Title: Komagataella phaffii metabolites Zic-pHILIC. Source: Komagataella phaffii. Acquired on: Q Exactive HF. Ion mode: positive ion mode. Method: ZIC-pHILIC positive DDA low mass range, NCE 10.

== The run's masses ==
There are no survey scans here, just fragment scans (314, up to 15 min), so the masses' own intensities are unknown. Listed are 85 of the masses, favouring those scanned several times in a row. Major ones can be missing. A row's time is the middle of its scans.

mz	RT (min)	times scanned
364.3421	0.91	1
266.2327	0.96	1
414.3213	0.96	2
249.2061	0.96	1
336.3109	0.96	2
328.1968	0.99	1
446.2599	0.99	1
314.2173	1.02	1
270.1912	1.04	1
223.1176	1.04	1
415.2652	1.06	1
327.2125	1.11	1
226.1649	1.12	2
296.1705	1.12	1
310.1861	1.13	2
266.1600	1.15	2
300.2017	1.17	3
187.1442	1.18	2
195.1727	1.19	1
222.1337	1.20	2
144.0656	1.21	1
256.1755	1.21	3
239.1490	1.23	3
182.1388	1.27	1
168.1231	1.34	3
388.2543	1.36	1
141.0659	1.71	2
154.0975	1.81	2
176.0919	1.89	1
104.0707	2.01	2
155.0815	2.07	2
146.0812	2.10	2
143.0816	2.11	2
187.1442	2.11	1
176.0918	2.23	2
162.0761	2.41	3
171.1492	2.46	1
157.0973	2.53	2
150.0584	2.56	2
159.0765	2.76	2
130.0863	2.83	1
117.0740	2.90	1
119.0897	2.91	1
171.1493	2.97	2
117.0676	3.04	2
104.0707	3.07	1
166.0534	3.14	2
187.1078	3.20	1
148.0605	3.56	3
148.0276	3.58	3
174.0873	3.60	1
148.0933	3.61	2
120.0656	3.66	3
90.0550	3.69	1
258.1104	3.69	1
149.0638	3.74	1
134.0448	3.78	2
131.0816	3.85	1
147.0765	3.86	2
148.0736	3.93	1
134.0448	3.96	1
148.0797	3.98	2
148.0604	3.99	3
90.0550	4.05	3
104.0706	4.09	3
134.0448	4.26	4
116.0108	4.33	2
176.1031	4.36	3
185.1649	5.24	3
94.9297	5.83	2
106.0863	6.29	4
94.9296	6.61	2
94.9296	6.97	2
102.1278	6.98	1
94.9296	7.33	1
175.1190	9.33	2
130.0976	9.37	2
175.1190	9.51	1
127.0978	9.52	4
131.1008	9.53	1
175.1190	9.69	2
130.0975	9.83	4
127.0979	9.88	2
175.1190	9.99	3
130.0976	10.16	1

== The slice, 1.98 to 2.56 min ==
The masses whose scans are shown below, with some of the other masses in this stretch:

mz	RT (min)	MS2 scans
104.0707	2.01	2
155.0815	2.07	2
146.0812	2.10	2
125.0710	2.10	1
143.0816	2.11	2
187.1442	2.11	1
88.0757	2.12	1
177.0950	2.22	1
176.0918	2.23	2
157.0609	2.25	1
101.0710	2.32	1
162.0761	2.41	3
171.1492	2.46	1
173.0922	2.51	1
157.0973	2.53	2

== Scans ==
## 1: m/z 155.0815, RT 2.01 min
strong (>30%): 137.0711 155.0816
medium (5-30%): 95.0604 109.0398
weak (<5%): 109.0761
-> Likely formula C7H10N2O2 ([M+H]+, ion C7H11N2O2+).
Annotated peaks:
  155.0816 = C7H11N2O2+ precursor
  137.0711 = C7H9N2O+ (loss of H2O)
  109.0761 = C6H9N2+ (loss of CH2O2)
  109.0398 = C5H5N2O+ (loss of C2H6O)
  95.0604 = C5H7N2+ (loss of C2H4O2)

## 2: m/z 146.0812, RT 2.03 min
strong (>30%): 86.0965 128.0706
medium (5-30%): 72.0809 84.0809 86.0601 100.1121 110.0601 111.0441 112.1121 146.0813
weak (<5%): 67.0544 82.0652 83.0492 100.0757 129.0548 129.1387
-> Likely formula C6H11NO3 ([M+H]+, ion C6H12NO3+).
Annotated peaks:
  146.0813 = C6H12NO3+ precursor
  128.0706 = C6H10NO2+ (loss of H2O)
  111.0441 = C6H7O2+ (loss of H2O + NH3)
  110.0601 = C6H8NO+ (loss of 2 H2O)
  86.0601 = C4H8NO+ (loss of C2H4O2)
  84.0809 = C5H10N+ (loss of CH2O3)
  82.0652 = C5H8N+ (loss of CH2O2 + H2O)
  72.0809 = C4H10N+ (loss of C2H2O3)

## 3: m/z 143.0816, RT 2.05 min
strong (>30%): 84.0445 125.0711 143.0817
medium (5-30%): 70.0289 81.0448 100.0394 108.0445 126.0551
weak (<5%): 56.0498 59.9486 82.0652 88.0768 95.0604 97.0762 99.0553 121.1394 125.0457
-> Likely formula C6H10N2O2 ([M+H]+, ion C6H11N2O2+).
Annotated peaks:
  143.0817 = C6H11N2O2+ precursor
  126.0551 = C6H8NO2+ (loss of NH3)
  125.0711 = C6H9N2O+ (loss of H2O)
  108.0445 = C6H6NO+ (loss of H2O + NH3)
  100.0394 = C4H6NO2+ (loss of C2H5N)
  99.0553 = C4H7N2O+ (loss of C2H4O)
  97.0762 = C5H9N2+ (loss of CH2O2)
  95.0604 = C5H7N2+ (loss of CH4O2)
  84.0445 = C4H6NO+ (loss of C2H5NO)
  82.0652 = C5H8N+ (loss of CH3NO2)
  81.0448 = C4H5N2+ (loss of C2H6O2)
  70.0289 = C3H4NO+ (loss of C3H7NO)

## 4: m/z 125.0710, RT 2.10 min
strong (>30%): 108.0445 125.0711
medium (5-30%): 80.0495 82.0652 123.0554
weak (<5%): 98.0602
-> Comes out with scan 3, and together they fit one molecule, C6H10N2O2, as [M+H]+ there and [M+H-H2O]+ here. The ion is then C6H9N2O+.
Annotated peaks:
  125.0711 = C6H9N2O+ precursor
  108.0445 = C6H6NO+ (loss of NH3)
  82.0652 = C5H8N+ (loss of HNCO)
  80.0495 = C5H6N+ (loss of CH3NO)

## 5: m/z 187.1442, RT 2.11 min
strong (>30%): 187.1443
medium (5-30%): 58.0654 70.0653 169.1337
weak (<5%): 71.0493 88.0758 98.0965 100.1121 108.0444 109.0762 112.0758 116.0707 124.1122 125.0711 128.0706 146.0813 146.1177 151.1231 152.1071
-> The ion is C9H19N2O2+.
Annotated peaks:
  187.1443 = C9H19N2O2+ precursor
  169.1337 = C9H17N2O+ (loss of H2O)
  152.1071 = C9H14NO+ (loss of H2O + NH3)
  151.1231 = C9H15N2+ (loss of 2 H2O)
  146.1177 = C7H16NO2+ (loss of C2H3N)
  128.0706 = C6H10NO2+ (loss of C3H9N)
  125.0711 = C6H9N2O+
  124.1122 = C8H14N+ (loss of CH5NO2)
  116.0707 = C5H10NO2+ (loss of C4H9N)
  112.0758 = C6H10NO+ (loss of C3H9NO)
  109.0762 = C6H9N2+
  100.1121 = C6H14N+ (loss of C3H5NO2)
  98.0965 = C6H12N+ (loss of C3H7NO2)
  88.0758 = C4H10NO+ (loss of C5H9NO)
  71.0493 = C4H7O+
  70.0653 = C4H8N+
  58.0654 = C3H8N+

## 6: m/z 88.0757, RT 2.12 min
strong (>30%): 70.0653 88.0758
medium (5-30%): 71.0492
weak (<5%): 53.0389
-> The ion is C4H10NO+. May be an in-source fragment.
Annotated peaks:
  88.0758 = C4H10NO+ precursor
  71.0492 = C4H7O+ (loss of NH3)
  70.0653 = C4H8N+ (loss of H2O)

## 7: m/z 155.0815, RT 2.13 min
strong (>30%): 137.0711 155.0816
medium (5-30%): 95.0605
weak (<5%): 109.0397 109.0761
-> Likely formula C7H10N2O2 ([M+H]+, ion C7H11N2O2+).
Annotated peaks:
  155.0816 = C7H11N2O2+ precursor
  137.0711 = C7H9N2O+ (loss of H2O)
  109.0397 = C5H5N2O+ (loss of C2H6O)
  95.0605 = C5H7N2+ (loss of C2H4O2)

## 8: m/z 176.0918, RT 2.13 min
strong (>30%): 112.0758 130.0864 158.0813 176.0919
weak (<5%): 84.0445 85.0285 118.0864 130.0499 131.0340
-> Level 2: C7H13NO4 | [M+H]+ | CCNC(CCC(=O)O)C(=O)O.
Annotated peaks:
  176.0919 = C7H14NO4+ precursor
  158.0813 = C7H12NO3+ (loss of H2O)
  131.0340 = C5H7O4+ (loss of C2H7N)
  130.0864 = C6H12NO2+ (loss of CH2O2)
  130.0499 = C5H8NO3+ (loss of C2H6O)
  112.0758 = C6H10NO+ (loss of CH2O2 + H2O)
  85.0285 = C4H5O2+ (loss of C3H9NO2)
  84.0445 = C4H6NO+ (loss of C3H8O3)

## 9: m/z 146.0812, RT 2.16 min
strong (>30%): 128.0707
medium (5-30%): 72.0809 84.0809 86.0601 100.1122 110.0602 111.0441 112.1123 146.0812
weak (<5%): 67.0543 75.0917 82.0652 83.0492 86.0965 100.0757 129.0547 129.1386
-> Likely formula C6H11NO3 ([M+H]+, ion C6H12NO3+).
Annotated peaks:
  146.0812 = C6H12NO3+ precursor
  129.0547 = C6H9O3+ (loss of NH3)
  128.0707 = C6H10NO2+ (loss of H2O)
  111.0441 = C6H7O2+ (loss of H2O + NH3)
  110.0602 = C6H8NO+ (loss of 2 H2O)
  100.0757 = C5H10NO+ (loss of CH2O2)
  86.0601 = C4H8NO+ (loss of C2H4O2)
  84.0809 = C5H10N+ (loss of CH2O3)
  72.0809 = C4H10N+ (loss of C2H2O3)

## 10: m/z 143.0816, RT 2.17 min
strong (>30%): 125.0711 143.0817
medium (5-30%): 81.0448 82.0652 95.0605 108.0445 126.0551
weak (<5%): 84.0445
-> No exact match. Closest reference: Histidinol, NC(CO)Cc1cnc[nH]1 ([M+H]+ 142.0975), shifted by +0.9840 (+O -HN). That gives C6H10N2O2 ([M+H]+). Reads as NH replaced by O (such as amide to acid). The scaffold is a hypothesis.
Annotated peaks:
  143.0817 = C6H11N2O2+ precursor
  126.0551 = C6H8NO2+ (loss of NH3)
  125.0711 = C6H9N2O+ (loss of H2O)
  108.0445 = C6H6NO+ (loss of H2O + NH3)
  95.0605 = C5H7N2+ (loss of CH4O2)
  84.0445 = C4H6NO+ (loss of C2H5NO)
  81.0448 = C4H5N2+ (loss of C2H6O2)

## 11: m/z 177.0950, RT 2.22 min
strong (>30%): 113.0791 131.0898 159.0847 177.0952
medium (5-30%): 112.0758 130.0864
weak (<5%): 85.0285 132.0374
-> Mass differences fit H2O to 159.0847, CH2O2 to 131.0898, CH2O2 + H2O to 113.0791.

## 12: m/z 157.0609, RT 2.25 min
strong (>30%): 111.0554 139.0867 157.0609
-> Likely O=C(O)C(O)Cc1c[nH]cn1 (C6H8N2O3, [M+H]+).
Annotated peaks:
  157.0609 = C6H9N2O3+ precursor
  111.0554 = C5H7N2O+ (loss of CH2O2)
Possible structures for C6H8N2O3 [M+H]+ (probability):
  O=C(O)C(O)Cc1c[nH]cn1: 75%
  other: 25%

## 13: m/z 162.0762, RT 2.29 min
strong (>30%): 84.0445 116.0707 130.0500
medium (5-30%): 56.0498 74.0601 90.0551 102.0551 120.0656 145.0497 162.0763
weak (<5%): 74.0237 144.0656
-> [M+H]+ of Glutamic acid gamma methyl ester (C6H11NO4); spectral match. COC(=O)CCC(N)C(=O)O.
Annotated peaks:
  162.0763 = C6H12NO4+ precursor
  145.0497 = C6H9O4+ (loss of NH3)
  144.0656 = C6H10NO3+ (loss of H2O)
  130.0500 = C5H8NO3+ (loss of CH4O)
  116.0707 = C5H10NO2+ (loss of CH2O2)
  102.0551 = C4H8NO2+ (*CCC(N)C(=O)O)
  84.0445 = C4H6NO+ (loss of C2H6O3)
  56.0498 = C3H6N+

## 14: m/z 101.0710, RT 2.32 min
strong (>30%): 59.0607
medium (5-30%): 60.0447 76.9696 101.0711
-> Likely formula C4H8N2O ([M+H]+, ion C4H9N2O+).
Annotated peaks:
  101.0711 = C4H9N2O+ precursor
  60.0447 = C2H6NO+ (loss of C2H3N)
  59.0607 = C2H7N2+ (loss of C2H2O)
Possible structures for C4H8N2O [M+H]+ (probability):
  N-(1-aminoethenyl)acetamide, C=C(N)NC(C)=O: 7%
  N-[(Z)-2-aminoethenyl]acetamide, CC(=O)NC=CN: 3%
  other: 90%

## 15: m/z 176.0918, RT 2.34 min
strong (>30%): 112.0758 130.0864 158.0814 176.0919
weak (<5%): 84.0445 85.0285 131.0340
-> [M+H]+ of C7H13NO4; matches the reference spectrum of N(CC)C(CCC(=O)O)C(=O)O.
Annotated peaks:
  176.0919 = C7H14NO4+ precursor
  158.0814 = C7H12NO3+ (loss of H2O)
  131.0340 = C5H7O4+ (loss of C2H7N)
  130.0864 = C6H12NO2+ (loss of CH2O2)
  112.0758 = C6H10NO+ (loss of CH2O2 + H2O)
  85.0285 = C4H5O2+ (loss of C3H9NO2)
  84.0445 = C4H6NO+ (loss of C3H8O3)

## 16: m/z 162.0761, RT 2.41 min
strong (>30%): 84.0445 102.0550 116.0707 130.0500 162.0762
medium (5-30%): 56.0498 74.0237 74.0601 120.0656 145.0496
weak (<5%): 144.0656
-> Putatively Glutamic acid gamma methyl ester (C6H11NO4, [M+H]+): C(=O)(CCC(N)C(=O)O)OC.
Annotated peaks:
  162.0762 = C6H12NO4+ precursor
  145.0496 = C6H9O4+ (loss of NH3)
  144.0656 = C6H10NO3+ (loss of H2O)
  130.0500 = C5H8NO3+ (loss of CH4O)
  116.0707 = C5H10NO2+ (loss of CH2O2)
  102.0550 = C4H8NO2+ (*CCC(N)C(=O)O)
  84.0445 = C4H6NO+ (loss of C2H6O3)
  56.0498 = C3H6N+

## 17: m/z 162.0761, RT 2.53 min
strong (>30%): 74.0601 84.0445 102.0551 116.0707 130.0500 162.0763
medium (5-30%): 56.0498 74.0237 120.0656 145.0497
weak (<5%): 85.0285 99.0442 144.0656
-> Likely formula C6H11NO4 ([M+H]+, ion C6H12NO4+). Likely class: Carboxylic acids and derivatives.
Annotated peaks:
  162.0763 = C6H12NO4+ precursor
  145.0497 = C6H9O4+ (loss of NH3)
  144.0656 = C6H10NO3+ (loss of H2O)
  130.0500 = C5H8NO3+ (loss of CH4O)
  120.0656 = C4H10NO3+ (loss of C2H2O)
  116.0707 = C5H10NO2+ (loss of CH2O2)
  102.0551 = C4H8NO2+ (loss of C2H4O2)
  84.0445 = C4H6NO+ (loss of C2H6O3)
  74.0601 = C3H8NO+ (loss of C3H4O3)
  74.0237 = C2H4NO2+ (loss of C4H8O2)
  56.0498 = C3H6N+
Possible structures for C6H11NO4 [M+H]+ (probability):
  Glutamic acid gamma methyl ester, COC(=O)CCC(N)C(=O)O: 7%
  N-acetyl-threonine, CC(=O)NC(C(=O)O)C(C)O: 5%
  O-acetyl-threonine, CC(=O)OC(C)C(N)C(=O)O: 5%
  other: 83%

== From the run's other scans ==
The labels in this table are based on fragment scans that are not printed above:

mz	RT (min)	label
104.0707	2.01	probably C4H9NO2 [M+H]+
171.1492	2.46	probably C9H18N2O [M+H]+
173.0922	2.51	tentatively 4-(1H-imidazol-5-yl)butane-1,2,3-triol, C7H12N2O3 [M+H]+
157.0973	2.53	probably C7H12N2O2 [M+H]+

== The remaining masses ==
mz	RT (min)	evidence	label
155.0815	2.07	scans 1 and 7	probably C7H10N2O2 [M+H]+
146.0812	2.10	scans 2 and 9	probably C6H11NO3 [M+H]+
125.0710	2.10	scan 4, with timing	probably [M+H-H2O]+ of the molecule that gives 143.0816 (C6H10N2O2)
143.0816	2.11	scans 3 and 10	probably C6H10N2O2 [M+H]+
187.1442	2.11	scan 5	C9H19N2O2+
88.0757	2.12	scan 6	probably C4H10NO+
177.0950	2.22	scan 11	unknown
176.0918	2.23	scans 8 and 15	putatively CCNC(CCC(=O)O)C(=O)O, C7H13NO4 [M+H]+
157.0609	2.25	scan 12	likely O=C(O)C(O)Cc1c[nH]cn1, C6H8N2O3 [M+H]+
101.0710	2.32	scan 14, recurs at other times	probably C4H8N2O [M+H]+ (perhaps background, or a peak's tail)
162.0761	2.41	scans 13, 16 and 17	putatively Glutamic acid gamma methyl ester, C6H11NO4 [M+H]+

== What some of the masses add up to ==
- At 2.11 min, 2 masses probably come from one molecule, C6H10N2O2: 143.0816 [M+H]+ and 125.0710 [M+H-H2O]+.